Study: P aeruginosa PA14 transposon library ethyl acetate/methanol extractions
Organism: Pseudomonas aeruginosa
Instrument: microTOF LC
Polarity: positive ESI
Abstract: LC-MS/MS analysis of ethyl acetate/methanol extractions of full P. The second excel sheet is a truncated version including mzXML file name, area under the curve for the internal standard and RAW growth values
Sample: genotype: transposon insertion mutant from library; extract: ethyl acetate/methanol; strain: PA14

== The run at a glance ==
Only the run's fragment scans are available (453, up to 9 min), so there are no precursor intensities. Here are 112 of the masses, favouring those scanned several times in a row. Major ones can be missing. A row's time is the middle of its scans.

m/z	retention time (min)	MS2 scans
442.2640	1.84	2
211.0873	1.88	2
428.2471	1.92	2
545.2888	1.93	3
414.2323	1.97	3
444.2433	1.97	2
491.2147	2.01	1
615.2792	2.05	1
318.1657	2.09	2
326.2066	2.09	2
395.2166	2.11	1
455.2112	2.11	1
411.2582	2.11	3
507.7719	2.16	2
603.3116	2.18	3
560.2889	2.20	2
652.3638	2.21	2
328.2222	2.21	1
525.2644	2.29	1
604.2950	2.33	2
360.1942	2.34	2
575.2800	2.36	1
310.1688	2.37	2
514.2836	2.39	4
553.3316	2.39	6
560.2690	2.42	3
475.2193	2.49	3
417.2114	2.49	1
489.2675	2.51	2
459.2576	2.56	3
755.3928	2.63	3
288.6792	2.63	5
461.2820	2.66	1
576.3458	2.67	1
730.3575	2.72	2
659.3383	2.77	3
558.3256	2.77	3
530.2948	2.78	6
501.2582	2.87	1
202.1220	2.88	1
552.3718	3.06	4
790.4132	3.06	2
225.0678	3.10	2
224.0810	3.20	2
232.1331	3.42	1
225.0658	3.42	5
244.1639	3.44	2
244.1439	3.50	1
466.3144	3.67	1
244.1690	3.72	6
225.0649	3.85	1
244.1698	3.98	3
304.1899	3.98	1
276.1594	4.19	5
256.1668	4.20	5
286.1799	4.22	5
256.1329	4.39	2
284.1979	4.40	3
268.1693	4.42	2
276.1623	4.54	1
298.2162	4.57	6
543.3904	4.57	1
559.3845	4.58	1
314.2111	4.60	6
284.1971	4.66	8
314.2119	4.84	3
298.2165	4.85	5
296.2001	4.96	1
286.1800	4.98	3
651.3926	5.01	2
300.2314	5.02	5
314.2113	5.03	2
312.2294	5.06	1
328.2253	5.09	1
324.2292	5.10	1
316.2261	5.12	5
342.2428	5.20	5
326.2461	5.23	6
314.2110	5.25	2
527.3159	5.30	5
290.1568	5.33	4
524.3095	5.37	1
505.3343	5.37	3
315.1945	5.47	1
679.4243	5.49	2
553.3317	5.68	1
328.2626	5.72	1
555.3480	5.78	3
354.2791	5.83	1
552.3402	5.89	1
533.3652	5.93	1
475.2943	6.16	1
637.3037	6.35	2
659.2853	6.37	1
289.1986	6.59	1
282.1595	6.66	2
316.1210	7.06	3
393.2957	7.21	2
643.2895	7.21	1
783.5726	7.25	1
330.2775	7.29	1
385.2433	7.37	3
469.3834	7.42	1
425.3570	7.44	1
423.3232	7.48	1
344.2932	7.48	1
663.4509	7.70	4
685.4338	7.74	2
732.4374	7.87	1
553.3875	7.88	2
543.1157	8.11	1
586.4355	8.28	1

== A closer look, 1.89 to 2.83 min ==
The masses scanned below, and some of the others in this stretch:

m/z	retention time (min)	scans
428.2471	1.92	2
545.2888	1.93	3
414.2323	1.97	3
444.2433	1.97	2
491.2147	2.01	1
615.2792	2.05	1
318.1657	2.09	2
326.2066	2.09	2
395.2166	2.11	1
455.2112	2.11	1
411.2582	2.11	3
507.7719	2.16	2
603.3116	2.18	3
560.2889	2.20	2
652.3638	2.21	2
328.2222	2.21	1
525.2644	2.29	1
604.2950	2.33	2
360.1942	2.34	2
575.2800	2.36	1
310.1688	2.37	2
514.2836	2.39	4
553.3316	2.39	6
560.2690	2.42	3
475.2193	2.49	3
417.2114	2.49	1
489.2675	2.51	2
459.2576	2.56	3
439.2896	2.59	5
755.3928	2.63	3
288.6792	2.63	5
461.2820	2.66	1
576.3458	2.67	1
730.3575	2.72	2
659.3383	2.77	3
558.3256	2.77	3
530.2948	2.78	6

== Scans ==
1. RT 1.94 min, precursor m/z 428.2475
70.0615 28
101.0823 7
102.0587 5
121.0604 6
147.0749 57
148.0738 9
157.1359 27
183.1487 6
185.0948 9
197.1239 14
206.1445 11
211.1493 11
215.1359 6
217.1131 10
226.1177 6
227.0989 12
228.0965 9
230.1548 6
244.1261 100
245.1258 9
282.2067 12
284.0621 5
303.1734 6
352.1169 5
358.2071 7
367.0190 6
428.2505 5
Ion C19H34N5O6+, likely [M+H]+ of C19H33N5O6; structure open. This scan alone may not settle the call. (p = 0.80).
Structure candidates for C19H33N5O6 [M+H]+, most likely first:
- CCC(C)C(NC(=O)C(C)N)C(=O)N1CCCC1C(=O)NC(CCC(N)=O)C(=O)O (in silico) (9%)
- CC(C)CC(NC(=O)C(C)N)C(=O)N1CCCC1C(=O)NC(CCC(N)=O)C(=O)O (in silico) (6%)
- none of these (85%)
Assigned peaks:
- 428.2505: C19H34N5O6+ precursor
- 358.2071: C15H28N5O5+ loss of C4H6O
- 303.1734: C17H23N2O3+
- 282.2067: C16H28NO3+ loss of C3H6N4O3
- 245.1258: C9H17N4O4+ loss of C10H17NO2
- 244.1261: C5H18N5O6+ loss of C14H16
- 230.1548: C15H20NO+ loss of C4H14N4O5
- 227.0989: C5H15N4O6+
- 226.1177: C10H16N3O3+
- 211.1493: C16H19+
- 197.1239: C5H17N4O4+
- 183.1487: C10H19N2O+
- 121.0604: C3H9N2O3+

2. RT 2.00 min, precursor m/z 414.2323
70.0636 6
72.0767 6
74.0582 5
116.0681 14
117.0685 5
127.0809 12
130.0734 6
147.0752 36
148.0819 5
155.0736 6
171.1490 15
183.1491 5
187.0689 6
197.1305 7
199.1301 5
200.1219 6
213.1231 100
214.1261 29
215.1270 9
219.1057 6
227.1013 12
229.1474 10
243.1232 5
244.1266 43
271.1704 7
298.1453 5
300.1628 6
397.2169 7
Ion C18H32N5O6+, likely [M+H]+ of C18H31N5O6; structure open. (p = 0.89). Likely class: Polypeptides. This scan alone may not settle the call.
Structure candidates for C18H31N5O6 [M+H]+, most likely first:
- CCC(C)C(NC(=O)CN)C(=O)N1CCCC1C(=O)NC(CCC(N)=O)C(=O)O (in silico) (9%)
- CC(C)CC(NC(=O)CN)C(=O)N1CCCC1C(=O)NC(CCC(N)=O)C(=O)O (in silico) (8%)
- none of these (83%)
Assigned peaks:
- 243.1232: C12H19O5+ loss of C6H13N5O
- 227.1013: C10H15N2O4+ loss of C8H17N3O2
- 213.1231: C10H17N2O3+
- 183.1491: C10H19N2O+
- 171.1490: C9H19N2O+
- 70.0636: C4H8N+

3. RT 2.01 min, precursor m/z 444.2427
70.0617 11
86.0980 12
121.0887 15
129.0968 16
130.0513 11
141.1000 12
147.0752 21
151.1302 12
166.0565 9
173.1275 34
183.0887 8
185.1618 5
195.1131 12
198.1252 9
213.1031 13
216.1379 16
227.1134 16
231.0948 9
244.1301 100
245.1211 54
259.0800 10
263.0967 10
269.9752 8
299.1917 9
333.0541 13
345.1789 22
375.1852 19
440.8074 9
Ion C19H34N5O7+, likely [M+H]+ of C19H33N5O7; structure open. This scan alone may not settle the call. (p = 0.86).
Structure candidates for C19H33N5O7 [M+H]+, most likely first:
- CC(C)C(NC(=O)C(N)C(C)O)C(=O)N1CCCC1C(=O)NC(CCC(N)=O)C(=O)O (in silico) (6%)
- CCC(C)C(NC(=O)C(N)CO)C(=O)N1CCCC1C(=O)NC(CCC(N)=O)C(=O)O (in silico) (4%)
- none of these (90%)
Assigned peaks:
- 375.1852: C15H27N4O7+ loss of C4H7N
- 345.1789: C14H25N4O6+ loss of C5H9NO
- 299.1917: C10H27N4O6+ loss of C9H7NO
- 263.0967: C8H15N4O6+ loss of C11H19NO
- 259.0800: C11H15O7+ loss of C8H19N5
- 244.1301: C10H18N3O4+
- 216.1379: C14H18NO+
- 213.1031: C13H13N2O+
- 195.1131: C10H15N2O2+
- 183.0887: C7H11N4O2+
- 173.1275: C8H17N2O2+
- 147.0752: C5H11N2O3+
- 130.0513: C5H8NO3+
- 86.0980: C5H12N+

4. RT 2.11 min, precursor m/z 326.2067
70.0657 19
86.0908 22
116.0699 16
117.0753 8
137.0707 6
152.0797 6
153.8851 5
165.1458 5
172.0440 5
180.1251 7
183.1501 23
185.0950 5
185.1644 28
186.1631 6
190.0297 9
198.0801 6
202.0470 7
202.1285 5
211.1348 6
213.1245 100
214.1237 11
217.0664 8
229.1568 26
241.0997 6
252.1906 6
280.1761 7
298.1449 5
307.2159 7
[M+H]+ of C16H27N3O4; a weak lead is Ile-Pro-Pro, CCC(C)C(N)C(=O)N1CCCC1C(=O)N1CCCC1C(=O)O or something close to it. (p = 0.51). Likely class: Polypeptides.
Structure candidates for C16H27N3O4 [M+H]+, most likely first:
- Ile-Pro-Pro, CCC(C)C(N)C(=O)N1CCCC1C(=O)N1CCCC1C(=O)O (37%)
- Leu-Pro-Pro, CC(C)CC(N)C(=O)N1CCCC1C(=O)N1CCCC1C(=O)O (30%)
- none of these (33%)
Assigned peaks:
- 214.1237: C14H16NO+
- 213.1245: C10H17N2O3+ loss of C6H11NO
- 211.1348: C12H19O3+ loss of C4H9N3O
- 185.1644: C10H21N2O+ loss of C6H7NO3
- 185.0950: C13H13O+
- 183.1501: C10H19N2O+ loss of C6H9NO3
- 137.0707: C7H9N2O+ loss of C9H19NO3
- 116.0699: C5H10NO2+
- 70.0657: C4H8N+

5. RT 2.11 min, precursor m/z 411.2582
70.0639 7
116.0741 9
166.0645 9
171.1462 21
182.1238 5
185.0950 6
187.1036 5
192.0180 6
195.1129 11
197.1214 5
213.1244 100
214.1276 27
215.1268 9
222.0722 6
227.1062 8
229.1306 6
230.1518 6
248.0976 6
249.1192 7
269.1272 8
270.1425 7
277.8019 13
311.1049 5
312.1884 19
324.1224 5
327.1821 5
[M+H]+ of C20H34N4O5; a weak lead is CC(C)C(N)C(=O)NC(C(=O)N1CCCC1C(=O)N1CCCC1C(=O)O)C(C)C or something close to it. This scan alone may not settle the call. (p = 0.57).
Assigned peaks:
- 327.1821: C18H23N4O2+
- 312.1884: C15H26N3O4+ loss of C5H9NO
- 270.1425: C12H20N3O4+ loss of C8H15NO
- 269.1272: C11H17N4O4+ loss of C9H18O
- 249.1192: C8H17N4O5+ loss of C12H18
- 229.1306: C9H17N4O3+ loss of C11H18O2
- 213.1244: C10H17N2O3+ loss of C10H18N2O2
- 195.1129: C10H15N2O2+
- 185.0950: C13H13O+
- 166.0645: C12H8N+
- 70.0639: C4H8N+

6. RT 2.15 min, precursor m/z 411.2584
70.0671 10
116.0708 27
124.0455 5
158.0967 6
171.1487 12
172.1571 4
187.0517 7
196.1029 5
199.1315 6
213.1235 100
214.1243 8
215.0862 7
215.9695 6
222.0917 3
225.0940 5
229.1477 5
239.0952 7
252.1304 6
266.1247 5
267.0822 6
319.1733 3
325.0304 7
[M+H]+ of C20H34N4O5; a weak lead is CC(C)C(N)C(=O)NC(C(=O)N1CCCC1C(=O)N1CCCC1C(=O)O)C(C)C or something close to it. This scan alone may not settle the call. (p = 0.57).
Assigned peaks:
- 215.0862: C17H11+
- 213.1235: C10H17N2O3+ loss of C10H18N2O2
- 187.0517: C10H7N2O2+
- 171.1487: C9H19N2O+
- 158.0967: C11H12N+
- 116.0708: C5H10NO2+

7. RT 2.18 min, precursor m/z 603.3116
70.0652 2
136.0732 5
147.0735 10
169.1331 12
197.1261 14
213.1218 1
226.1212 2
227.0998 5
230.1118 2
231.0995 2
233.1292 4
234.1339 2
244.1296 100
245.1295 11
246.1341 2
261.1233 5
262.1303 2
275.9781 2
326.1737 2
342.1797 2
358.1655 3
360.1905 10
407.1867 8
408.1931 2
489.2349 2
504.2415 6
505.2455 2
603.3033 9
[M+H]+ of C29H42N6O8; probably CC(C)C(N)C(=O)N1CCCC1C(=O)NC(Cc1ccc(O)cc1)C(=O)N1CCCC1C(=O)NC(CCC(N)=O)C(=O)O or a near isomer. (p = 0.79). Likely class: Polypeptides.
Assigned peaks:
- 504.2415: C24H34N5O7+ loss of C5H9NO
- 261.1233: C14H17N2O3+
- 244.1296: C10H18N3O4+
- 233.1292: C13H17N2O2+
- 227.0998: C5H15N4O6+
- 169.1331: C9H17N2O+

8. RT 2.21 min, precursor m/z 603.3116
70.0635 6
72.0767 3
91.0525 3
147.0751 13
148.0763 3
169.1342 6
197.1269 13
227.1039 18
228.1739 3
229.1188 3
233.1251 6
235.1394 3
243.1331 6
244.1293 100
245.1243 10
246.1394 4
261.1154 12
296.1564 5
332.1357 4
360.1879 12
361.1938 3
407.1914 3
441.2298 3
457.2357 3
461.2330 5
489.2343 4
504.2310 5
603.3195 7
Ion C29H43N6O8+, likely [M+H]+ of C29H42N6O8; structure open. (p = 0.74).
Structure candidates for C29H42N6O8 [M+H]+, most likely first:
- CC(C)C(N)C(=O)N1CCCC1C(=O)NC(Cc1ccc(O)cc1)C(=O)N1CCCC1C(=O)NC(CCC(N)=O)C(=O)O (48%)
- CC(C)C(NC(=O)C1CCCN1)C(=O)NC(Cc1ccc(O)cc1)C(=O)NC(CCC(N)=O)C(=O)N1CCCC1C(=O)O (in silico) (3%)
- none of these (49%)
Assigned peaks:
- 603.3195: C29H43N6O8+ precursor
- 504.2310: C25H34N3O8+ loss of C4H9N3
- 489.2343: C24H33N4O7+ loss of C5H10N2O
- 296.1564: C9H22N5O6+
- 245.1243: C9H17N4O4+
- 244.1293: C10H18N3O4+
- 233.1251: C8H17N4O4+
- 169.1342: C9H17N2O+
- 70.0635: C4H8N+

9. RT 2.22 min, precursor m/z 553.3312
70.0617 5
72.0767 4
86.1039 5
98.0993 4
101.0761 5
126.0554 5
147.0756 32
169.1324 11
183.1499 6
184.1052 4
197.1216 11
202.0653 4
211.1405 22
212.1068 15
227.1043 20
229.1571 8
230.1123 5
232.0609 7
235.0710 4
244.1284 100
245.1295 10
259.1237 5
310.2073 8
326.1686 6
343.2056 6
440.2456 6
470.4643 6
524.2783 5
Ion C26H45N6O7+, likely [M+H]+ of C26H44N6O7; structure open. This scan alone may not settle the call. (p = 0.85).
Structure candidates for C26H44N6O7 [M+H]+, most likely first:
- CC(C)CC(N)C(=O)N1CCCC1C(=O)NC(C(=O)N1CCCC1C(=O)NC(CCC(N)=O)C(=O)O)C(C)C (39%)
- CCC(C)C(N)C(=O)N1CCCC1C(=O)NC(C(=O)N1CCCC1C(=O)NC(CCC(N)=O)C(=O)O)C(C)C (in silico) (5%)
- none of these (56%)
Assigned peaks:
- 440.2456: C20H34N5O6+ loss of C6H11NO
- 310.2073: C11H28N5O5+
- 244.1284: C10H18N3O4+
- 230.1123: C9H16N3O4+
- 212.1068: C14H14NO+
- 211.1405: C6H19N4O4+
- 183.1499: C10H19N2O+
- 169.1324: C9H17N2O+
- 147.0756: C5H11N2O3+
- 126.0554: C6H8NO2+

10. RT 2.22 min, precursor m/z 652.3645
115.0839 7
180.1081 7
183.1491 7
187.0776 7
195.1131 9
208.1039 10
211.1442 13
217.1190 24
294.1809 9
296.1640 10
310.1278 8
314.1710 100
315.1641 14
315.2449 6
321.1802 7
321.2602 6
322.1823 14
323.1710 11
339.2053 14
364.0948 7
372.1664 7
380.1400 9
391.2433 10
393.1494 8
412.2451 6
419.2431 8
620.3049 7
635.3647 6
Best ion formula, uncertain: C30H50N7O9+. This scan alone may not settle the call. (p = 0.65).
Assigned peaks:
- 393.1494: C16H21N6O6+
- 380.1400: C12H22N5O9+
- 315.2449: C20H31N2O+
- 294.1809: C15H24N3O3+
- 211.1442: C11H19N2O2+
- 208.1039: C5H14N5O4+
- 195.1131: C10H15N2O2+
- 183.1491: C10H19N2O+

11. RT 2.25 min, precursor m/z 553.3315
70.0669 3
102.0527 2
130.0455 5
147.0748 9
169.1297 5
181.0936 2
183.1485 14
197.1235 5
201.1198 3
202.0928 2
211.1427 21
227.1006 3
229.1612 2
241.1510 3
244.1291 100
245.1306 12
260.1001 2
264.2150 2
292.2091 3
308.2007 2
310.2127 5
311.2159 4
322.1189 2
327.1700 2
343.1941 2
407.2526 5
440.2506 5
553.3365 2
[M+H]+ of C26H44N6O7; a weak lead is CC(C)CC(N)C(=O)N1CCCC1C(=O)NC(C(=O)N1CCCC1C(=O)NC(CCC(N)=O)C(=O)O)C(C)C or something close to it. (p = 0.52).
Assigned peaks:
- 553.3365: C26H45N6O7+ precursor
- 310.2127: C16H28N3O3+
- 244.1291: C10H18N3O4+
- 197.1235: C5H17N4O4+
- 183.1485: C10H19N2O+

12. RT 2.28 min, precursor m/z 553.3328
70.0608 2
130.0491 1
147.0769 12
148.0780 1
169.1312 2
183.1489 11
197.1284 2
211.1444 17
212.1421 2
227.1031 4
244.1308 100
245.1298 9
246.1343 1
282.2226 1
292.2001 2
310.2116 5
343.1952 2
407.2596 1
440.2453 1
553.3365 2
[M+H]+ of C26H44N6O7; a weak lead is CC(C)CC(N)C(=O)N1CCCC1C(=O)NC(C(=O)N1CCCC1C(=O)NC(CCC(N)=O)C(=O)O)C(C)C or something close to it. (p = 0.54).
Assigned peaks:
- 553.3365: C26H45N6O7+ precursor
- 211.1444: C11H19N2O2+
- 183.1489: C10H19N2O+
- 147.0769: C5H11N2O3+

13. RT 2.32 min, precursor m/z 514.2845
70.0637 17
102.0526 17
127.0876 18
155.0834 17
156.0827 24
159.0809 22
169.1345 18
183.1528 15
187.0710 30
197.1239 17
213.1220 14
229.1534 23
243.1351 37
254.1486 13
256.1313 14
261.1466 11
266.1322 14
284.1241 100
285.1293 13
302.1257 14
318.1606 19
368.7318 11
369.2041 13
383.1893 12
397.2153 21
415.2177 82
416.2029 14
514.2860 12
Best ion formula, uncertain: C23H40N5O8+. This scan alone may not settle the call. (p = 0.71).
Assigned peaks:
- 514.2860: C23H40N5O8+ precursor
- 416.2029: C18H30N3O8+ loss of C5H10N2
- 415.2177: C18H31N4O7+ loss of C5H9NO
- 383.1893: C17H27N4O6+ loss of C6H13NO2
- 369.2041: C18H29N2O6+ loss of C5H11N3O2
- 318.1606: C8H24N5O8+ loss of C15H16
- 302.1257: C13H20NO7+
- 284.1241: C12H18N3O5+
- 266.1322: C9H20N3O6+
- 229.1534: C11H21N2O3+
- 197.1239: C5H17N4O4+
- 187.0710: C7H11N2O4+
- 169.1345: C9H17N2O+
- 159.0809: C11H11O+
- 155.0834: C7H11N2O2+
- 127.0876: C6H11N2O+
- 70.0637: C4H8N+

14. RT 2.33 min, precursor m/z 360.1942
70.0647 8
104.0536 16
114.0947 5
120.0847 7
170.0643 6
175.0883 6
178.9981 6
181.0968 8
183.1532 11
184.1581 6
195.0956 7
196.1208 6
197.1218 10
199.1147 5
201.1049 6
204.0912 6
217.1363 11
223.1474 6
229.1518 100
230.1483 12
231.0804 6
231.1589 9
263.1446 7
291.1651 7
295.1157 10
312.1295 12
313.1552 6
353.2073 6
Ion C16H30N3O4S+, likely [M+H]+ of C16H29N3O4S; structure open. (p = 0.74).
Structure candidates for C16H29N3O4S [M+H]+, most likely first:
- Met-Pro-Ile, CCC(C)C(NC(=O)C1CCCN1C(=O)C(N)CCSC)C(=O)O (39%)
- Met-Pro-Leu, CSCCC(N)C(=O)N1CCCC1C(=O)NC(CC(C)C)C(=O)O (8%)
- CSCCC(N)C(=O)NCC1CCC(C(=O)NC(C)C(=O)O)CC1 (4%)
- none of these (49%)
Assigned peaks:
- 313.1552: C15H25N2O3S+ loss of CH5NO
- 291.1651: C14H27O4S+ loss of C2H3N3
- 231.0804: C9H15N2O3S+ loss of C7H15NO
- 230.1483: C10H20N3O3+ loss of C6H10OS
- 223.1474: C9H23N2O2S+ loss of C7H7NO2
- 217.1363: C10H21N2OS+ loss of C6H9NO3
- 201.1049: C9H17N2OS+ loss of C7H13NO3
- 199.1147: C11H19OS+ loss of C5H11N3O3
- 195.0956: C10H15N2S+ loss of C6H15NO4
- 181.0968: C9H13N2O2+ loss of C7H17NO2S
- 170.0643: C8H12NOS+ loss of C8H18N2O3
- 120.0847: C5H14NS+
- 104.0536: C4H10NS+
- 70.0647: C4H8N+

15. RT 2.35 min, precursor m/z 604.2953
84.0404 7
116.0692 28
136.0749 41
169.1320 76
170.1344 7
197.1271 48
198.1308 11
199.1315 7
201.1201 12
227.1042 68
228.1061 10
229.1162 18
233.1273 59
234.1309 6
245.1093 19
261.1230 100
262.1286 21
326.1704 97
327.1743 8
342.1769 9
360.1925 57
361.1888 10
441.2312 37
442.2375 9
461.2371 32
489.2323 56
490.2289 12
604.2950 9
[M+H]+ of C29H41N5O9; probably beta-casochemotide-1, CC(C)C(NC(=O)C1CCCN1C(=O)C(N)Cc1ccc(O)cc1)C(=O)NC(CCC(=O)O)C(=O)N1CCCC1C(=O)O or a near isomer. (p = 0.73). Likely class: Polypeptides.
Assigned peaks:
- 604.2950: C29H42N5O9+ precursor
- 489.2323: C24H33N4O7+ loss of C5H9NO2
- 461.2371: C23H33N4O6+ loss of C6H9NO3
- 261.1230: C14H17N2O3+
- 233.1273: C13H17N2O2+
- 136.0749: C8H10NO+

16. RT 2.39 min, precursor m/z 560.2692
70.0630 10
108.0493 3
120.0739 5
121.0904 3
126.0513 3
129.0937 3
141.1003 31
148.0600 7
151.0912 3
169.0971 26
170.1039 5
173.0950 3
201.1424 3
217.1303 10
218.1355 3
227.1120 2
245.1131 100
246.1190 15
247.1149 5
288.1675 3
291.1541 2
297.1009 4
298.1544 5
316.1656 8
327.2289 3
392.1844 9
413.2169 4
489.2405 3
[M+H]+ of C27H37N5O8; probably CC(N)C(=O)N1CCCC1C(=O)NC(Cc1ccccc1)C(=O)N1CCCC1C(=O)NC(CCC(=O)O)C(=O)O or a near isomer. (p = 0.75).
Assigned peaks:
- 316.1656: C17H22N3O3+
- 245.1131: C10H17N2O5+
- 217.1303: C8H17N4O3+
- 170.1039: C6H12N5O+
- 169.0971: C8H13N2O2+

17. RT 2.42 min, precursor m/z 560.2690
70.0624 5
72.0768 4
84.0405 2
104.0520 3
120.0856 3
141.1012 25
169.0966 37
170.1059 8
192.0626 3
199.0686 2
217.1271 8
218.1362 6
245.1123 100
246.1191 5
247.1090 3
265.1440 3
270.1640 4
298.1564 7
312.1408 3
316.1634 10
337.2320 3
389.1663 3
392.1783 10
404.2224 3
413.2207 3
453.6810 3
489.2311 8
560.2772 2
[M+H]+ of C27H37N5O8; probably CC(N)C(=O)N1CCCC1C(=O)NC(Cc1ccccc1)C(=O)N1CCCC1C(=O)NC(CCC(=O)O)C(=O)O or a near isomer. (p = 0.75).
Assigned peaks:
- 560.2772: C27H38N5O8+ precursor
- 489.2311: C24H33N4O7+ loss of C3H5NO
- 270.1640: C9H24N3O6+
- 246.1191: C8H16N5O4+
- 245.1123: C10H17N2O5+
- 217.1271: C8H17N4O3+
- 169.0966: C8H13N2O2+
- 141.1012: C7H13N2O+

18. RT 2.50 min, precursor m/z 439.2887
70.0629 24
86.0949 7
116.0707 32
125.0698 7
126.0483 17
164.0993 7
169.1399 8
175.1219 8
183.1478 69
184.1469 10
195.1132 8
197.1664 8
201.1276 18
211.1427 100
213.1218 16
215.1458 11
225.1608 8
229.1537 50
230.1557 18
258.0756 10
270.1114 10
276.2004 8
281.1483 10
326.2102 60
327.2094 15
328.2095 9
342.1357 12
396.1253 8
Ion C22H39N4O5+, likely [M+H]+ of C22H38N4O5; structure open. This scan alone may not settle the call. (p = 0.73).
Assigned peaks:
- 328.2095: C17H30NO5+ loss of C5H9N3
- 327.2094: C20H27N2O2+
- 281.1483: C14H21N2O4+ loss of C8H18N2O
- 270.1114: C11H16N3O5+ loss of C11H23N
- 229.1537: C11H21N2O3+
- 225.1608: C12H21N2O2+
- 211.1427: C11H19N2O2+
- 201.1276: C14H17O+
- 197.1664: C11H21N2O+
- 195.1132: C10H15N2O2+
- 183.1478: C10H19N2O+
- 175.1219: C11H15N2+
- 125.0698: C6H9N2O+
- 116.0707: C5H10NO2+
- 86.0949: C5H12N+

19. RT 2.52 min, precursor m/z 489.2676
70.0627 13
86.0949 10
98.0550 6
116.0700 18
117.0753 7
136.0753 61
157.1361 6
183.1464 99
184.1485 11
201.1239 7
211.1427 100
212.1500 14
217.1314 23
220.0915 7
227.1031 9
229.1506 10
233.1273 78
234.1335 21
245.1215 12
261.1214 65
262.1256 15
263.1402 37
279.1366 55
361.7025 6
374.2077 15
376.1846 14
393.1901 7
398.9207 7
[M+H]+ of C25H36N4O6; a weak lead is CC(C)CC(N)C(=O)N1CCCC1C(=O)NC(Cc1ccc(O)cc1)C(=O)N1CCCC1C(=O)O or something close to it. (p = 0.52). Likely class: Polypeptides.
Structure candidates for C25H36N4O6 [M+H]+, most likely first:
- CC(C)CC(N)C(=O)N1CCCC1C(=O)NC(Cc1ccc(O)cc1)C(=O)N1CCCC1C(=O)O (38%)
- CCC(C)C(N)C(=O)N1CCCC1C(=O)NC(Cc1ccc(O)cc1)C(=O)N1CCCC1C(=O)O (in silico) (6%)
- none of these (56%)
Assigned peaks:
- 393.1901: C22H25N4O3+
- 376.1846: C19H26N3O5+ loss of C6H11NO
- 374.2077: C20H28N3O4+ loss of C5H9NO2
- 245.1215: C9H17N4O4+
- 233.1273: C13H17N2O2+
- 227.1031: C10H15N2O4+
- 220.0915: C7H14N3O5+
- 211.1427: C11H19N2O2+
- 201.1239: C9H17N2O3+
- 136.0753: C8H10NO+
- 116.0700: C5H10NO2+
- 86.0949: C5H12N+

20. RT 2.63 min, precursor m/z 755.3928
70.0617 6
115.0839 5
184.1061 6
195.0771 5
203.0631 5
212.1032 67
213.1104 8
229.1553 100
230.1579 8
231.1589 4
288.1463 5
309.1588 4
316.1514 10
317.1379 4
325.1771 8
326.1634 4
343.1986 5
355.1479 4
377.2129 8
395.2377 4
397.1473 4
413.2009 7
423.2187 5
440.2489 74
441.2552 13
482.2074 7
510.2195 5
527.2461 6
Ion C33H55N8O12+, likely [M+H]+ of C33H54N8O12; structure open. (p = 0.85).
Assigned peaks:
- 229.1553: C11H21N2O3+
- 212.1032: C9H14N3O3+
- 195.0771: C9H11N2O3+

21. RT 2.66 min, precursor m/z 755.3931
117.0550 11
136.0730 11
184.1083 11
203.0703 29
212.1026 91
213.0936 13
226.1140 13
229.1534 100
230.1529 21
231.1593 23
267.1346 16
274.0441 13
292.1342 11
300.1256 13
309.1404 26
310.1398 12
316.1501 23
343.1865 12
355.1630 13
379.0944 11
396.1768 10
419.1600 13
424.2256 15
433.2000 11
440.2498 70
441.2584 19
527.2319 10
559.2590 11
Ion C33H55N8O12+, likely [M+H]+ of C33H54N8O12; structure open. This scan alone may not settle the call. (p = 0.82).
Assigned peaks:
- 230.1529: C15H20NO+
- 226.1140: C5H16N5O5+
- 212.1026: C9H14N3O3+
- 203.0703: C12H11O3+
- 184.1083: C8H14N3O2+
- 117.0550: C5H9O3+

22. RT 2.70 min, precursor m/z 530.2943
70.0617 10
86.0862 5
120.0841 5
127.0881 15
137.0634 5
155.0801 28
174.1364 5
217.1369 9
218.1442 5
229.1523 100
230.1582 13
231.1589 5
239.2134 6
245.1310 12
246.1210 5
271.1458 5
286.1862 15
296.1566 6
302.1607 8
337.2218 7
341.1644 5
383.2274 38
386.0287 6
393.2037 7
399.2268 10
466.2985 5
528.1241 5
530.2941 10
Best ion formula, uncertain: C27H40N5O6+. This scan alone may not settle the call. (p = 0.62).
Structure candidates for C27H39N5O6 [M+H]+, most likely first:
- CCC(C)C(NC(=O)C1CCCN1C(=O)CNC(=O)C1CCCN1C(=O)C(N)Cc1ccccc1)C(=O)O (20%)
- CC(C)CC(NC(=O)C1CCCN1C(=O)CNC(=O)C1CCCN1C(=O)C(N)Cc1ccccc1)C(=O)O (in silico) (4%)
- none of these (76%)
Assigned peaks:
- 530.2941: C27H40N5O6+ precursor
- 341.1644: C18H21N4O3+ loss of C9H19NO3
- 337.2218: C17H29N4O3+ loss of C10H11NO3
- 296.1566: C9H22N5O6+
- 286.1862: C12H24N5O3+
- 239.2134: C14H27N2O+
- 229.1523: C11H21N2O3+
- 127.0881: C6H11N2O+

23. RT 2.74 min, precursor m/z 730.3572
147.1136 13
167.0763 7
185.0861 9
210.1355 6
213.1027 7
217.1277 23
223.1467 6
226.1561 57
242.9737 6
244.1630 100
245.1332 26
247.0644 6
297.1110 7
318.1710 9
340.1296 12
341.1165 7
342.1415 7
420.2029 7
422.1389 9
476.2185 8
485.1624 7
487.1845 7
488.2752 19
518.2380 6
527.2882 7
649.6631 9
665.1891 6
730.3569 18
Best ion formula, uncertain: C35H52N7O8S+. This scan alone may not settle the call. (p = 0.63).
Structure candidates for C35H51N7O8S [M+H]+, most likely first:
- CSCCC(NC(=O)C1CCC(=O)N1)C(=O)N1CCCC1C(=O)NC(Cc1ccccc1)C(=O)N1CCCC1C(=O)NC(CCCCN)C(=O)O (in silico) (12%)
- none of these (88%)
Assigned peaks:
- 730.3569: C35H52N7O8S+ precursor
- 244.1630: C11H22N3O3+
- 226.1561: C11H20N3O2+
- 147.1136: C6H15N2O2+

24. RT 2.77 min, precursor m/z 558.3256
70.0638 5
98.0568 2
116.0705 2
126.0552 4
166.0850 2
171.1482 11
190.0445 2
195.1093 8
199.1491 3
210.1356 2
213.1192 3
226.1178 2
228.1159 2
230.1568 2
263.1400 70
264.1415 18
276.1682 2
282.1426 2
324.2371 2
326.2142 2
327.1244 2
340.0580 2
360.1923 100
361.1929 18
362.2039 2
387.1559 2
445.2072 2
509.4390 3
[M+H]+ of C29H43N5O6; probably CC(C)C(N)C(=O)NC(C(=O)N1CCCC1C(=O)N1CCCC1C(=O)NC(Cc1ccccc1)C(=O)O)C(C)C or a near isomer. (p = 0.77). Likely class: Polypeptides.
Assigned peaks:
- 360.1923: C19H26N3O4+ loss of C10H18N2O2
- 195.1093: C5H15N4O4+
- 171.1482: C9H19N2O+
- 70.0638: C4H8N+

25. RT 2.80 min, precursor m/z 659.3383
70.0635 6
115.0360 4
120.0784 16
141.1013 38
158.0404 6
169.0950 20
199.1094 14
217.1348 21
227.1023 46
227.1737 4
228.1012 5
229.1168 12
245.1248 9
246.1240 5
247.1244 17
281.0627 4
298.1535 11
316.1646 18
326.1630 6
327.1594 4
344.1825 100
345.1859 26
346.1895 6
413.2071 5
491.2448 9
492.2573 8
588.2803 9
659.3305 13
Ion C32H47N6O9+, likely [M+H]+ of C32H46N6O9; structure open. (p = 0.93). Likely class: Carboxylic acids and derivatives. This scan alone may not settle the call.
Structure candidates for C32H46N6O9 [M+H]+, most likely first:
- CC(N)C(=O)N1CCCC1C(=O)NC(Cc1ccccc1)C(=O)N1CCCC1C(=O)NC(CCC(=O)O)C(=O)NC(C(=O)O)C(C)C (in silico) (21%)
- none of these (79%)
Assigned peaks:
- 588.2803: C32H38N5O6+
- 247.1244: C17H15N2+
- 246.1240: C13H16N3O2+
- 245.1248: C9H17N4O4+
- 228.1012: C14H14NO2+
- 227.1737: C12H23N2O2+
- 217.1348: C13H17N2O+
- 141.1013: C7H13N2O+
- 70.0635: C4H8N+

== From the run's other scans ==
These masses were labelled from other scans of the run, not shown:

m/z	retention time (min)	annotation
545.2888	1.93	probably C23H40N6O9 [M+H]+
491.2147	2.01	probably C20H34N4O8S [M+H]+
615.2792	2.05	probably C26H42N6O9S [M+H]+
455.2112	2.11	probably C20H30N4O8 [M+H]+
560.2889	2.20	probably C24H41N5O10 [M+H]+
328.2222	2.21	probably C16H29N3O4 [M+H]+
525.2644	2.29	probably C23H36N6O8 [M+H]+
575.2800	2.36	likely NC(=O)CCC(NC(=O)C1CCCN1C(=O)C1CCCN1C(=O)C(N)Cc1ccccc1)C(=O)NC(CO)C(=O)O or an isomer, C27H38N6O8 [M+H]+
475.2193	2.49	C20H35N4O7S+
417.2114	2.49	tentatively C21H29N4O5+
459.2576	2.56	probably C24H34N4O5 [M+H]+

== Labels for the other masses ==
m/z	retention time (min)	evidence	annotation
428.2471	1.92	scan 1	probably C19H33N5O6 [M+H]+
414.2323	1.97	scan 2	probably C18H31N5O6 [M+H]+
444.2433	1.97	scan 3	probably C19H33N5O7 [M+H]+
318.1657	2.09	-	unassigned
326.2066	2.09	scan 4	tentatively Ile-Pro-Pro or an isomer, C16H27N3O4 [M+H]+
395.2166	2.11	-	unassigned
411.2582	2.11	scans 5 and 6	tentatively CC(C)C(N)C(=O)NC(C(=O)N1CCCC1C(=O)N1CCCC1C(=O)O)C(C)C or an isomer, C20H34N4O5 [M+H]+
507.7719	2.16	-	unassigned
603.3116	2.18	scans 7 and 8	likely CC(C)C(N)C(=O)N1CCCC1C(=O)NC(Cc1ccc(O)cc1)C(=O)N1CCCC1C(=O)NC(CCC(N)=O)C(=O)O or an isomer, C29H42N6O8 [M+H]+
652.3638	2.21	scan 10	tentatively C30H50N7O9+
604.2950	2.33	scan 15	likely beta-casochemotide-1 or an isomer, C29H41N5O9 [M+H]+
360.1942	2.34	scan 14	probably C16H29N3O4S [M+H]+
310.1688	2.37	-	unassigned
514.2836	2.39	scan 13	tentatively C23H40N5O8+
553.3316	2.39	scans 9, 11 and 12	tentatively CC(C)CC(N)C(=O)N1CCCC1C(=O)NC(C(=O)N1CCCC1C(=O)NC(CCC(N)=O)C(=O)O)C(C)C or an isomer, C26H44N6O7 [M+H]+
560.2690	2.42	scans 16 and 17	likely CC(N)C(=O)N1CCCC1C(=O)NC(Cc1ccccc1)C(=O)N1CCCC1C(=O)NC(CCC(=O)O)C(=O)O or an isomer, C27H37N5O8 [M+H]+
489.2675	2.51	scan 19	tentatively CC(C)CC(N)C(=O)N1CCCC1C(=O)NC(Cc1ccc(O)cc1)C(=O)N1CCCC1C(=O)O or an isomer, C25H36N4O6 [M+H]+
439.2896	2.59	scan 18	probably C22H38N4O5 [M+H]+
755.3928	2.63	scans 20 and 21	probably C33H54N8O12 [M+H]+
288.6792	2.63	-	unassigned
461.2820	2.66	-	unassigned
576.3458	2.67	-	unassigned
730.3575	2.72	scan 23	tentatively C35H52N7O8S+
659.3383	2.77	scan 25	probably C32H46N6O9 [M+H]+
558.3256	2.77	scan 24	likely CC(C)C(N)C(=O)NC(C(=O)N1CCCC1C(=O)N1CCCC1C(=O)NC(Cc1ccccc1)C(=O)O)C(C)C or an isomer, C29H43N5O6 [M+H]+
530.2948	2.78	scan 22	tentatively C27H40N5O6+